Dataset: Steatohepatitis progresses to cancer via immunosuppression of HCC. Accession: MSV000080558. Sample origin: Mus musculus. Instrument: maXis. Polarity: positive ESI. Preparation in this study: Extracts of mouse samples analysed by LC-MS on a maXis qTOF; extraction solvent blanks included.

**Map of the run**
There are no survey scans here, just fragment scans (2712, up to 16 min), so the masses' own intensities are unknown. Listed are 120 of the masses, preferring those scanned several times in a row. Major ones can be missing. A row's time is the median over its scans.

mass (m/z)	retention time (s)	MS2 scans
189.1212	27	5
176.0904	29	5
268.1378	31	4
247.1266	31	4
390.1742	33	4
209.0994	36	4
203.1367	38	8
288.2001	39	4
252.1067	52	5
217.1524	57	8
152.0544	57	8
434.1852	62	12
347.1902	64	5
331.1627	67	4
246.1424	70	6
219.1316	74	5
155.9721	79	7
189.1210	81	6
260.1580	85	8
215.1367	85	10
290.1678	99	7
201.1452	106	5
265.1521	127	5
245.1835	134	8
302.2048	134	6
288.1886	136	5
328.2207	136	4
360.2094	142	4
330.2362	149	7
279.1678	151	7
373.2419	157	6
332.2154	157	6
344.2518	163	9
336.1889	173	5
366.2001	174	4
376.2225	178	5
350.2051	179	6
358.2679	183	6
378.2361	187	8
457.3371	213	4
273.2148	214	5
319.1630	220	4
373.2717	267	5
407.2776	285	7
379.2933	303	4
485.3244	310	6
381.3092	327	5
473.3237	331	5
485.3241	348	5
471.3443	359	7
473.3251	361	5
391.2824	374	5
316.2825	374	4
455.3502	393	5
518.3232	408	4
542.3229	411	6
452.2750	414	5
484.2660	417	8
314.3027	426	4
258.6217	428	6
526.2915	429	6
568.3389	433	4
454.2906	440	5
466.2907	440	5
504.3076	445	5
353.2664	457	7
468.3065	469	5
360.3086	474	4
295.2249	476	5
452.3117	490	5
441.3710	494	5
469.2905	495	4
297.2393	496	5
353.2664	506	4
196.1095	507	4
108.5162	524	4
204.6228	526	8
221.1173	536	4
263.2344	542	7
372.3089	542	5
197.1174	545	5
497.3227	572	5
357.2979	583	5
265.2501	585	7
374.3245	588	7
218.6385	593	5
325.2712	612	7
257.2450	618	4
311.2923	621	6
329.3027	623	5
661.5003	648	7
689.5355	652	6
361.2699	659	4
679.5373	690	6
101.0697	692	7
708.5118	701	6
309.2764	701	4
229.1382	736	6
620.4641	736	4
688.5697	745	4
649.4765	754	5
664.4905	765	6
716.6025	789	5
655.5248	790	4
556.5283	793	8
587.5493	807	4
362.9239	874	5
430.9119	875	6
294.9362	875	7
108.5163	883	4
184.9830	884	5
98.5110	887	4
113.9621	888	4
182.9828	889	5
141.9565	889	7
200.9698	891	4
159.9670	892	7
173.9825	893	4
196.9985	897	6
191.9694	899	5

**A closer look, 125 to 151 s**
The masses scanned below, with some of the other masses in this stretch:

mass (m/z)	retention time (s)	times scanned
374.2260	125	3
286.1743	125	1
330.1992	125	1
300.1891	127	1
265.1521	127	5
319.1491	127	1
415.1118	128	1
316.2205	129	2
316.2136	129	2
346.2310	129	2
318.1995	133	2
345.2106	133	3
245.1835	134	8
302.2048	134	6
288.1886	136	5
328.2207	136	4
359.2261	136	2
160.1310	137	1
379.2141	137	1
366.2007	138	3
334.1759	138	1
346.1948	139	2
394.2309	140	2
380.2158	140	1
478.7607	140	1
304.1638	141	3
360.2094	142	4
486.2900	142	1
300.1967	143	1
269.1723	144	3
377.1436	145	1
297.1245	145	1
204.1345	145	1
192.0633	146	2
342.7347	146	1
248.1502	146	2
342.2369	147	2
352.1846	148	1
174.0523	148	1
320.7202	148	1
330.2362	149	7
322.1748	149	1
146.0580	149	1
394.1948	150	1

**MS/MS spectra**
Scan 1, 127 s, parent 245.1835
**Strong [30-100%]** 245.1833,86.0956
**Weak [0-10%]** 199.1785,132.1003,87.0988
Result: C12H25N2O3+; most likely C12H24N2O3 as [M+H]+. No structure assigned. Estimated probability 0.99.
Peak assignments:
86.0956 C5H12N+
132.1003 C6H14NO2+
199.1785 C11H23N2O+ (loss of CH2O2)
245.1833 C12H25N2O3+ precursor
Ranked candidates for C12H24N2O3 [M+H]+:
Isoleucylisoleucine, CCC(C)C(N)C(=O)NC(C(=O)O)C(C)CC 0.06
Leucylleucine, CC(C)CC(N)C(=O)NC(CC(C)C)C(=O)O 0.05
H-Leu-Ile-OH, CCC(C)C(NC(=O)C(N)CC(C)C)C(=O)O 0.05
H-Ile-Leu-OH, CCC(C)C(N)C(=O)NC(CC(C)C)C(=O)O 0.04
none of these 0.80

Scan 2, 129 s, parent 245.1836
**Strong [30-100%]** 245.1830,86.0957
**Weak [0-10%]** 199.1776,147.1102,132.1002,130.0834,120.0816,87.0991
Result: Composition C12H25N2O3+; not identified further. Estimated probability 1.00. Class: Carboxylic acids and derivatives. May be an in-source fragment.
Peak assignments:
86.0957 C5H12N+
132.1002 C6H14NO2+
147.1102 C6H15N2O2+ (loss of C6H10O)
199.1776 C11H23N2O+ (loss of CH2O2)
245.1830 C12H25N2O3+ precursor

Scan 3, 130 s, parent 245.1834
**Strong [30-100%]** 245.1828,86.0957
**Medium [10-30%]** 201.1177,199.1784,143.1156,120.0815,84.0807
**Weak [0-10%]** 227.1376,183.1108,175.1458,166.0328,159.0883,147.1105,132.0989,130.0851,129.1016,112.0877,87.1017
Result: Composition C12H25N2O3+; not identified further. May be an in-source fragment. Estimated probability 0.98.
Peak assignments:
84.0807 C5H10N+
86.0957 C5H12N+
129.1016 C6H13N2O+
130.0851 C6H12NO2+
143.1156 C7H15N2O+
147.1105 C6H15N2O2+ (loss of C6H10O)
183.1108 C9H15N2O2+
199.1784 C11H23N2O+ (loss of CH2O2)
245.1828 C12H25N2O3+ precursor

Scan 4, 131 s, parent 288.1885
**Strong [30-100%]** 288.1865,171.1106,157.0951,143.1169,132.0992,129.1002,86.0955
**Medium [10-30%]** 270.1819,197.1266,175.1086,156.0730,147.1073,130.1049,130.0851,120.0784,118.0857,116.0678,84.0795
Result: C13H26N3O4+; most likely C13H25N3O4 as [M+H]+. No structure assigned. Estimated probability 0.97.
Peak assignments:
84.0795 C5H10N+
86.0955 C5H12N+
118.0857 C5H12NO2+
120.0784 C8H10N+
129.1002 C6H13N2O+
130.0851 C6H12NO2+
132.0992 C6H14NO2+
143.1169 C7H15N2O+
157.0951 C7H13N2O2+
171.1106 C8H15N2O2+
197.1266 C10H17N2O2+ (loss of C3H9NO2)
288.1865 C13H26N3O4+ precursor
Ranked candidates for C13H25N3O4 [M+H]+:
Gly-Val-Leu, CC(C)CC(NC(=O)C(NC(=O)CN)C(C)C)C(=O)O 0.16
Gly-Leu-Val, CC(C)CC(NC(=O)CN)C(=O)NC(C(=O)O)C(C)C 0.11
Gly-Val-Ile, CCC(C)C(NC(=O)C(NC(=O)CN)C(C)C)C(=O)O 0.09
Gly-Ile-Val, CCC(C)C(NC(=O)CN)C(=O)NC(C(=O)O)C(C)C 0.07
none of these 0.57

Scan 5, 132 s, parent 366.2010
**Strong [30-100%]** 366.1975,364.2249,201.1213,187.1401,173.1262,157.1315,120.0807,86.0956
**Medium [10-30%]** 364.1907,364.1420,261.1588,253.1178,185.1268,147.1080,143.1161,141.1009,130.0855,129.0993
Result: C18H28N3O5+; most likely C18H27N3O5 as [M+H]+. No structure assigned. Estimated probability 0.71.
Peak assignments:
86.0956 C5H12N+
120.0807 C8H10N+
130.0855 C6H12NO2+
141.1009 C7H13N2O+
143.1161 C7H15N2O+
157.1315 C8H17N2O+
173.1262 C8H17N2O2+
185.1268 C9H17N2O2+
201.1213 C9H17N2O3+
261.1588 C15H21N2O2+
366.1975 C18H28N3O5+ precursor
Ranked candidates for C18H27N3O5 [M+H]+:
Leu-Ser-Phe, CC(C)CC(N)C(=O)NC(CO)C(=O)NC(Cc1ccccc1)C(=O)O 0.14
Ser-Leu-Phe, CC(C)CC(NC(=O)C(N)CO)C(=O)NC(Cc1ccccc1)C(=O)O 0.12
Leu-Ala-Tyr, CC(C)CC(N)C(=O)NC(C)C(=O)NC(Cc1ccc(O)cc1)C(=O)O 0.09
Ile-Ala-Tyr, CCC(C)C(N)C(=O)NC(C)C(=O)NC(Cc1ccc(O)cc1)C(=O)O 0.04
Ala-Ile-Tyr, CCC(C)C(NC(=O)C(C)N)C(=O)NC(Cc1ccc(O)cc1)C(=O)O 0.04
none of these 0.57

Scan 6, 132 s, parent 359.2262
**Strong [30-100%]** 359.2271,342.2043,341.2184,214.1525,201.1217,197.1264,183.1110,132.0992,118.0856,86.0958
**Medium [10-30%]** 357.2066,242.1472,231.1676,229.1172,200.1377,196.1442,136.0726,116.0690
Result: Tentatively Gln-Val-Leu, CC(C)CC(NC(=O)C(NC(=O)C(N)CCC(N)=O)C(C)C)C(=O)O or a related isomer (C16H30N4O5, [M+H]+). Estimated probability 0.50.
Peak assignments:
86.0958 C5H12N+
116.0690 C5H10NO2+
118.0856 C5H12NO2+
183.1110 C9H15N2O2+
197.1264 C10H17N2O2+
200.1377 C9H18N3O2+
201.1217 C9H17N2O3+
214.1525 C10H20N3O2+
229.1172 C10H17N2O4+
231.1676 C11H23N2O3+
242.1472 C11H20N3O3+
341.2184 C16H29N4O4+ (loss of H2O)
359.2271 C16H31N4O5+ precursor

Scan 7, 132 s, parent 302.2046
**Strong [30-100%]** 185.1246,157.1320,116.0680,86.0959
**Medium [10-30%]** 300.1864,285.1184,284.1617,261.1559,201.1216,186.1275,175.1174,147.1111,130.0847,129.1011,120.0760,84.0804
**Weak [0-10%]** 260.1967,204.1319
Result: C14H28N3O4+; most likely C14H27N3O4 as [M+H]+. No structure assigned. Estimated probability 0.90.
Peak assignments:
84.0804 C5H10N+
86.0959 C5H12N+
116.0680 C5H10NO2+
120.0760 C3H10N3O2+
129.1011 C6H13N2O+
130.0847 C6H12NO2+
147.1111 C6H15N2O2+
157.1320 C8H17N2O+
201.1216 C9H17N2O3+
204.1319 C8H18N3O3+ (loss of C6H10O)
Ranked candidates for C14H27N3O4 [M+H]+:
Ala-Ile-Val, CCC(C)C(NC(=O)C(C)N)C(=O)NC(C(=O)O)C(C)C 0.06
Ala-Leu-Val, CC(C)CC(NC(=O)C(C)N)C(=O)NC(C(=O)O)C(C)C 0.04
none of these 0.90

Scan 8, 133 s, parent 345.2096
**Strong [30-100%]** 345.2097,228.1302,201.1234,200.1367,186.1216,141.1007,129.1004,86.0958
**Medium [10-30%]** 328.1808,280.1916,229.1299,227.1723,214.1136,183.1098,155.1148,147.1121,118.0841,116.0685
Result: C15H29N4O5+; most likely C15H28N4O5 as [M+H]+. No structure assigned. Estimated probability 0.96.
Peak assignments:
86.0958 C5H12N+
116.0685 C5H10NO2+
118.0841 C5H12NO2+
129.1004 C6H13N2O+
141.1007 C7H13N2O+
147.1121 C6H15N2O2+
183.1098 C9H15N2O2+
186.1216 C8H16N3O2+
200.1367 C9H18N3O2+
227.1723 C12H23N2O2+
228.1302 C10H18N3O3+
229.1299 C14H17N2O+
328.1808 C15H26N3O5+ (loss of NH3)
345.2097 C15H29N4O5+ precursor

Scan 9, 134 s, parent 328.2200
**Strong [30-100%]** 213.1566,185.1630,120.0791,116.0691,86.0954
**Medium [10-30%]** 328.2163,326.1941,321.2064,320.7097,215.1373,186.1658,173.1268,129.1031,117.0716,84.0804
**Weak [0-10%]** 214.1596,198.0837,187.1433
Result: C16H30N3O4+; most likely C16H29N3O4 as [M+H]+. No structure assigned. Estimated probability 0.96.
Peak assignments:
84.0804 C5H10N+
86.0954 C5H12N+
116.0691 C5H10NO2+
120.0791 C8H10N+
173.1268 C8H17N2O2+
185.1630 C10H21N2O+
187.1433 C9H19N2O2+
198.0837 C8H12N3O3+
213.1566 C11H21N2O2+
215.1373 C10H19N2O3+
328.2163 C16H30N3O4+ precursor
Ranked candidates for C16H29N3O4 [M+H]+:
Val-Leu-Pro, CC(C)CC(NC(=O)C(N)C(C)C)C(=O)N1CCCC1C(=O)O 0.04
Leu-Val-Pro, CC(C)CC(N)C(=O)NC(C(=O)N1CCCC1C(=O)O)C(C)C 0.04
Val-Ile-Pro, CCC(C)C(NC(=O)C(N)C(C)C)C(=O)N1CCCC1C(=O)O 0.03
Ile-Val-Pro, CCC(C)C(N)C(=O)NC(C(=O)N1CCCC1C(=O)O)C(C)C 0.03
none of these 0.86

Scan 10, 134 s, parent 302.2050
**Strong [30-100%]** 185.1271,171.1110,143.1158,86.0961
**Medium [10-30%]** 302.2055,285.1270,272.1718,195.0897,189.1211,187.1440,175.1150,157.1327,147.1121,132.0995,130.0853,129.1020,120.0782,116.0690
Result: C14H28N3O4+; most likely C14H27N3O4 as [M+H]+. No structure assigned. This scan alone may not settle the call. Estimated probability 0.83.
Peak assignments:
86.0961 C5H12N+
116.0690 C5H10NO2+
120.0782 C8H10N+
129.1020 C6H13N2O+
130.0853 C6H12NO2+
132.0995 C6H14NO2+
143.1158 C7H15N2O+
147.1121 C6H15N2O2+
157.1327 C8H17N2O+
171.1110 C8H15N2O2+
185.1271 C9H17N2O2+
187.1440 C9H19N2O2+
189.1211 C8H17N2O3+
302.2055 C14H28N3O4+ precursor

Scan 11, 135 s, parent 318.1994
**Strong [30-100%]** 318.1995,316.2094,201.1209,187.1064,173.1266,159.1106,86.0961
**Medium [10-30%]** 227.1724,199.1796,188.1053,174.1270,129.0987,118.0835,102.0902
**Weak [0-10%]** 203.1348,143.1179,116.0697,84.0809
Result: C14H28N3O5+; most likely C14H27N3O5 as [M+H]+. No structure assigned. Estimated probability 0.99.
Peak assignments:
84.0809 C5H10N+
86.0961 C5H12N+
102.0902 C5H12NO+
116.0697 C5H10NO2+
143.1179 C7H15N2O+
159.1106 C7H15N2O2+
173.1266 C8H17N2O2+
187.1064 C8H15N2O3+
188.1053 C12H14NO+
199.1796 C11H23N2O+
201.1209 C9H17N2O3+
227.1724 C12H23N2O2+ (loss of C2H5NO3)
318.1995 C14H28N3O5+ precursor

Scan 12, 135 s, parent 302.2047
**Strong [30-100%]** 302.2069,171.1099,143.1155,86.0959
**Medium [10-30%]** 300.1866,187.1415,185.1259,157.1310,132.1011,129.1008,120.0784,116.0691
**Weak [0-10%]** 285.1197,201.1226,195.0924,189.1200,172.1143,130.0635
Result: C14H28N3O4+; most likely C14H27N3O4 as [M+H]+. No structure assigned. This scan alone may not settle the call. Estimated probability 0.81.
Peak assignments:
86.0959 C5H12N+
116.0691 C5H10NO2+
120.0784 C8H10N+
129.1008 C6H13N2O+
130.0635 C9H8N+
132.1011 C6H14NO2+
143.1155 C7H15N2O+
157.1310 C8H17N2O+
171.1099 C8H15N2O2+
185.1259 C9H17N2O2+
187.1415 C9H19N2O2+
189.1200 C8H17N2O3+
201.1226 C9H17N2O3+
302.2069 C14H28N3O4+ precursor

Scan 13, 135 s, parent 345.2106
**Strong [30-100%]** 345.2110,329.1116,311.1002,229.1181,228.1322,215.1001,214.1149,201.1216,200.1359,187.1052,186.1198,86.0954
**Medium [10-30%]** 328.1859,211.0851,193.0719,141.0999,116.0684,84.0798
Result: Ion formula probably C15H29N4O5+. This scan alone may not settle the call. Estimated probability 0.85.
Peak assignments:
84.0798 C5H10N+
86.0954 C5H12N+
141.0999 C7H13N2O+
187.1052 C8H15N2O3+
200.1359 C9H18N3O2+
201.1216 C9H17N2O3+
214.1149 C9H16N3O3+
215.1001 C9H15N2O4+
228.1322 C10H18N3O3+
328.1859 C15H26N3O5+ (loss of NH3)
345.2110 C15H29N4O5+ precursor

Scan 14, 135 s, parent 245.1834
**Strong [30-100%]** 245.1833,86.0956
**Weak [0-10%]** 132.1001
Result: Composition C12H25N2O3+; not identified further. May be an in-source fragment. Estimated probability 1.00.
Peak assignments:
86.0956 C5H12N+
132.1001 C6H14NO2+
245.1833 C12H25N2O3+ precursor

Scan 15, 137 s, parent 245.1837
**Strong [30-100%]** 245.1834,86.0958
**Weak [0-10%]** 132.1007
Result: C12H25N2O3+; most likely C12H24N2O3 as [M+H]+. No structure assigned. Estimated probability 0.99. Class: Carboxylic acids and derivatives.
Peak assignments:
86.0958 C5H12N+
132.1007 C6H14NO2+
245.1834 C12H25N2O3+ precursor
Ranked candidates for C12H24N2O3 [M+H]+:
Isoleucylisoleucine, CCC(C)C(N)C(=O)NC(C(=O)O)C(C)CC 0.06
Leucylleucine, CC(C)CC(N)C(=O)NC(CC(C)C)C(=O)O 0.05
H-Leu-Ile-OH, CCC(C)C(NC(=O)C(N)CC(C)C)C(=O)O 0.05
H-Ile-Leu-OH, CCC(C)C(N)C(=O)NC(CC(C)C)C(=O)O 0.04
none of these 0.80

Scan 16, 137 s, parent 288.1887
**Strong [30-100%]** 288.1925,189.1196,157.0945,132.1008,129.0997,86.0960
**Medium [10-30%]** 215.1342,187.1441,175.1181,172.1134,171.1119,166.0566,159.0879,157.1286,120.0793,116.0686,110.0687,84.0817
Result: Low-mass fragments fit 116.0686 C5H10NO2+, 86.0960 C5H12N+. Often a marker: 86.0960 (leucine or isoleucine immonium); isomers are possible.

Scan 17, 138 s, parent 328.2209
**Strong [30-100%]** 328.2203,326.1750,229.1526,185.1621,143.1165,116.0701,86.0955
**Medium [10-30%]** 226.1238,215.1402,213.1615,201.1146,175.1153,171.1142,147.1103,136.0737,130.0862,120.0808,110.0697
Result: C16H30N3O4+; most likely C16H29N3O4 as [M+H]+. No structure assigned. Estimated probability 0.76.
Peak assignments:
86.0955 C5H12N+
110.0697 C5H8N3+
116.0701 C5H10NO2+
120.0808 C8H10N+
130.0862 C6H12NO2+
136.0737 C8H10NO+
143.1165 C7H15N2O+
147.1103 C6H15N2O2+
171.1142 C13H15+
185.1621 C10H21N2O+
215.1402 C15H19O+
229.1526 C11H21N2O3+ (loss of C5H9NO)
328.2203 C16H30N3O4+ precursor
Ranked candidates for C16H29N3O4 [M+H]+:
Ile-Val-Pro, CCC(C)C(N)C(=O)NC(C(=O)N1CCCC1C(=O)O)C(C)C 0.15
Leu-Val-Pro, CC(C)CC(N)C(=O)NC(C(=O)N1CCCC1C(=O)O)C(C)C 0.13
Val-Ile-Pro, CCC(C)C(NC(=O)C(N)C(C)C)C(=O)N1CCCC1C(=O)O 0.13
Val-Leu-Pro, CC(C)CC(NC(=O)C(N)C(C)C)C(=O)N1CCCC1C(=O)O 0.10
none of these 0.49

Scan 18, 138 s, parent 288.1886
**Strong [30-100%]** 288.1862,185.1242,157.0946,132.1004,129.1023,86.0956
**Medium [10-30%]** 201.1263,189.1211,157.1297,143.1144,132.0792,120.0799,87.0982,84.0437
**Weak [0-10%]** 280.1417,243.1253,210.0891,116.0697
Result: C13H26N3O4+; most likely C13H25N3O4 as [M+H]+. No structure assigned. This scan alone may not settle the call. Estimated probability 0.72.
Peak assignments:
84.0437 C4H6NO+
86.0956 C5H12N+
116.0697 C5H10NO2+
120.0799 C8H10N+
129.1023 C6H13N2O+
132.0792 C9H10N+
132.1004 C6H14NO2+
157.0946 C7H13N2O2+
189.1211 C8H17N2O3+ (loss of C5H9NO)
288.1862 C13H26N3O4+ precursor
Ranked candidates for C13H25N3O4 [M+H]+:
Ile-Gly-Val, CCC(C)C(N)C(=O)NCC(=O)NC(C(=O)O)C(C)C 0.10
Gly-Ile-Val, CCC(C)C(NC(=O)CN)C(=O)NC(C(=O)O)C(C)C 0.06
Gly-Leu-Val, CC(C)CC(NC(=O)CN)C(=O)NC(C(=O)O)C(C)C 0.04
Leu-Gly-Val, CC(C)CC(N)C(=O)NCC(=O)NC(C(=O)O)C(C)C 0.04
none of these 0.76

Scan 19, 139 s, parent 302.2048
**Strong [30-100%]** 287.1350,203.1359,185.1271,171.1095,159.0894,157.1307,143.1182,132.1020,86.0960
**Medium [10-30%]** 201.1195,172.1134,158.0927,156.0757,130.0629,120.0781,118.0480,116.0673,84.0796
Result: Low-mass fragments fit 132.1020 C6H14NO2+, 118.0480 C4H8NO3+, 86.0960 C5H12N+, 84.0796 C5H10N+. Often a marker: 86.0960 (leucine or isoleucine immonium), 84.0796 (lysine or pipecolate immonium); isomers are possible.

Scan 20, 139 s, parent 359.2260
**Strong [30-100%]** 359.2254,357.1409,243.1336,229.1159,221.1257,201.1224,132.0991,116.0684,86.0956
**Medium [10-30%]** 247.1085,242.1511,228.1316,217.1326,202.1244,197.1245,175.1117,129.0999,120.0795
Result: C16H31N4O5+; most likely C16H30N4O5 as [M+H]+. No structure assigned. Estimated probability 0.75.
Peak assignments:
86.0956 C5H12N+
120.0795 C8H10N+
129.0999 C6H13N2O+
175.1117 C12H15O+
197.1245 C5H17N4O4+
201.1224 C9H17N2O3+
217.1326 C13H17N2O+
228.1316 C10H18N3O3+
229.1159 C10H17N2O4+
243.1336 C11H19N2O4+
359.2254 C16H31N4O5+ precursor

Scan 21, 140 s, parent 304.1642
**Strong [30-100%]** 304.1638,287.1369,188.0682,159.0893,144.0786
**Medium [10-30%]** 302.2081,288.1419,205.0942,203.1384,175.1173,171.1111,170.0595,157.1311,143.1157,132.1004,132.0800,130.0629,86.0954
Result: Tentatively tryptophylvaline, CC(C)C(NC(=O)C(N)Cc1c[nH]c2ccccc12)C(=O)O or a related isomer (C16H21N3O3, [M+H]+). Estimated probability 0.53. Class: Carboxylic acids and derivatives.
Peak assignments:
86.0954 C5H12N+
130.0629 C9H8N+
132.0800 C9H10N+
132.1004 C6H14NO2+
143.1157 C7H15N2O+
144.0786 C10H10N+
157.1311 C8H17N2O+
159.0893 C10H11N2+
170.0595 C11H8NO+
171.1111 C8H15N2O2+
188.0682 C11H10NO2+
205.0942 C11H13N2O2+ (loss of C5H9NO)
287.1369 C16H19N2O3+ (loss of NH3)
304.1638 C16H22N3O3+ precursor

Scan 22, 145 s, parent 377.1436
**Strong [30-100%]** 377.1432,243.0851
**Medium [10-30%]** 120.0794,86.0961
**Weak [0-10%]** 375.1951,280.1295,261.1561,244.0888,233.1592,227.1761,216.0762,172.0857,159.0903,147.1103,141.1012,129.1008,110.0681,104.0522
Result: [M+H]+ of C17H20N4O6, probably Riboflavin, Cc1cc2nc3c(=O)[nH]c(=O)nc-3n(CC(O)C(O)C(O)CO)c2cc1C. Estimated probability 0.76. Class: Pteridines and derivatives.
Peak assignments:
86.0961 C5H12N+
120.0794 C8H10N+
129.1008 C6H13N2O+
141.1012 C7H13N2O+
147.1103 C6H15N2O2+
159.0903 C10H11N2+
172.0857 C10H10N3+
261.1561 C15H21N2O2+
377.1432 C17H21N4O6+ precursor
Ranked candidates for C17H20N4O6 [M+H]+:
Riboflavin, Cc1cc2nc3c(=O)[nH]c(=O)nc-3n(CC(O)C(O)C(O)CO)c2cc1C 0.76
Cc1cc2nc(-c3nnco3)c(=O)n(CC(O)C(O)C(O)CO)c2cc1C 0.07
Cc1cc2nc3[nH]c(=O)n(CC(O)C(O)C(O)CO)c(=O)c3nc2cc1C 0.06
Cc1cccc2c1nc1c(=O)n(C)c(=O)nc-1n2CC(O)C(O)C(O)CO 0.05
none of these 0.06

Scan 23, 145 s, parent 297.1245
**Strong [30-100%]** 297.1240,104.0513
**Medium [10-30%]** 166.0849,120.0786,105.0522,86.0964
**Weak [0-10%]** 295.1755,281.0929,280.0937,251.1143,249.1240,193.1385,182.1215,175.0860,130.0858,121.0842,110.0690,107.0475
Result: Composition C14H21N2O3S+; not identified further. Estimated probability 1.00. Class: Carboxylic acids and derivatives. May be an in-source fragment.
Peak assignments:
86.0964 C5H12N+
104.0513 C4H10NS+
107.0475 C7H7O+
120.0786 C8H10N+
130.0858 C6H12NO2+
166.0849 C9H12NO2+
175.0860 C10H11N2O+
281.0929 C13H17N2O3S+ (loss of CH4)
297.1240 C14H21N2O3S+ precursor

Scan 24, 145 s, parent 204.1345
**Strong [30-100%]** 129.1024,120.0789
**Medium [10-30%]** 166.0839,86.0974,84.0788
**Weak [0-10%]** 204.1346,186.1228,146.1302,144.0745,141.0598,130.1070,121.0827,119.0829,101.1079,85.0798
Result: Ion formula probably C8H18N3O3+. The call may need more than this one scan.

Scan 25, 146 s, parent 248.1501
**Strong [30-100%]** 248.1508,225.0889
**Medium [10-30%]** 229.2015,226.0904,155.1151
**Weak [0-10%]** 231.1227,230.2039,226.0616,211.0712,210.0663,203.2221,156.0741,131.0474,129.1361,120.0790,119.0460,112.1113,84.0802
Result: Low-mass fragments fit 129.1361 C7H17N2+, 112.1113 C7H14N+, 84.0802 C5H10N+.

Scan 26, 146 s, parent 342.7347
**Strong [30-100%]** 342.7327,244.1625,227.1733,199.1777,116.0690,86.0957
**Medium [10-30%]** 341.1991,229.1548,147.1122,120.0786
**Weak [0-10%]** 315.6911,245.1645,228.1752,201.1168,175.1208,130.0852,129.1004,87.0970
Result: Low-mass fragments fit 116.0690 C5H10NO2+, 86.0957 C5H12N+. Often a marker: 86.0957 (leucine or isoleucine immonium); isomers are possible.

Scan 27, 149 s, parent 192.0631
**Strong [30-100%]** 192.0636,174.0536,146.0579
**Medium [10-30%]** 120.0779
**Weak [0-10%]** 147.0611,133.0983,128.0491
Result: C10H10NO3+; most likely C10H9NO3 as [M+H]+. No structure assigned. Estimated probability 0.99.
Peak assignments:
128.0491 C9H6N+ (loss of CH2O2 + H2O)
146.0579 C9H8NO+ (loss of CH2O2)
174.0536 C10H8NO2+ (loss of H2O)
192.0636 C10H10NO3+ precursor
Ranked candidates for C10H9NO3 [M+H]+:
(2-oxo-2,3-dihydro-1H-indol-3-yl)acetic acid, O=C(O)CC1C(O)=Nc2ccccc21 0.38
none of these 0.62

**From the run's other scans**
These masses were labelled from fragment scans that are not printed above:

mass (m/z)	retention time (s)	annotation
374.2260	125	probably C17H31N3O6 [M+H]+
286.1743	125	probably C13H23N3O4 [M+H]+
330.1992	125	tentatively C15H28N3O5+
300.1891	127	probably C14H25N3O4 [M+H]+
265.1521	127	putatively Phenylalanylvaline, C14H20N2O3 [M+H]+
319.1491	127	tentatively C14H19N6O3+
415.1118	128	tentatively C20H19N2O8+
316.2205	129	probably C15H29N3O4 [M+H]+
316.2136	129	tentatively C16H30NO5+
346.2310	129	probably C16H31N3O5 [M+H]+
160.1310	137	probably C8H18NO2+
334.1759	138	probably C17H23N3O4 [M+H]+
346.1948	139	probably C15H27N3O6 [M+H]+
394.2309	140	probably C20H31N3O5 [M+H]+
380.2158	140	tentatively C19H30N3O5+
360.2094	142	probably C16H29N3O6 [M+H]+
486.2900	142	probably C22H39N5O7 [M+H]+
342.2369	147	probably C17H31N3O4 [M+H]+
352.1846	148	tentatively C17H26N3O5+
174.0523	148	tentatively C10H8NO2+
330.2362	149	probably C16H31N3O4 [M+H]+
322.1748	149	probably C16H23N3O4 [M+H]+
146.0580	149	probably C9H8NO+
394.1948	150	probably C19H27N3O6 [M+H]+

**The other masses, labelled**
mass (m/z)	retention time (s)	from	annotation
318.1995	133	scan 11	probably C14H27N3O5 [M+H]+
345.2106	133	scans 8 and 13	probably C15H28N4O5 [M+H]+
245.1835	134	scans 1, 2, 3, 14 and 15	probably C12H24N2O3 [M+H]+
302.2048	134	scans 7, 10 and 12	probably C14H27N3O4 [M+H]+
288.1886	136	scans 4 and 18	probably C13H25N3O4 [M+H]+
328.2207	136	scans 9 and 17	probably C16H29N3O4 [M+H]+
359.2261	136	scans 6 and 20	tentatively Gln-Val-Leu or an isomer, C16H30N4O5 [M+H]+
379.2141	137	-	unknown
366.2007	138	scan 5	probably C18H27N3O5 [M+H]+
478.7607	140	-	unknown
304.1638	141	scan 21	tentatively tryptophylvaline or an isomer, C16H21N3O3 [M+H]+
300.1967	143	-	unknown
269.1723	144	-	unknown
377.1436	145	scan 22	likely Riboflavin, C17H20N4O6 [M+H]+
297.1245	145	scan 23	C14H21N2O3S+
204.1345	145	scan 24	tentatively C8H18N3O3+
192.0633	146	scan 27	probably C10H9NO3 [M+H]+
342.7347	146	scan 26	unknown
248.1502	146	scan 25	unknown
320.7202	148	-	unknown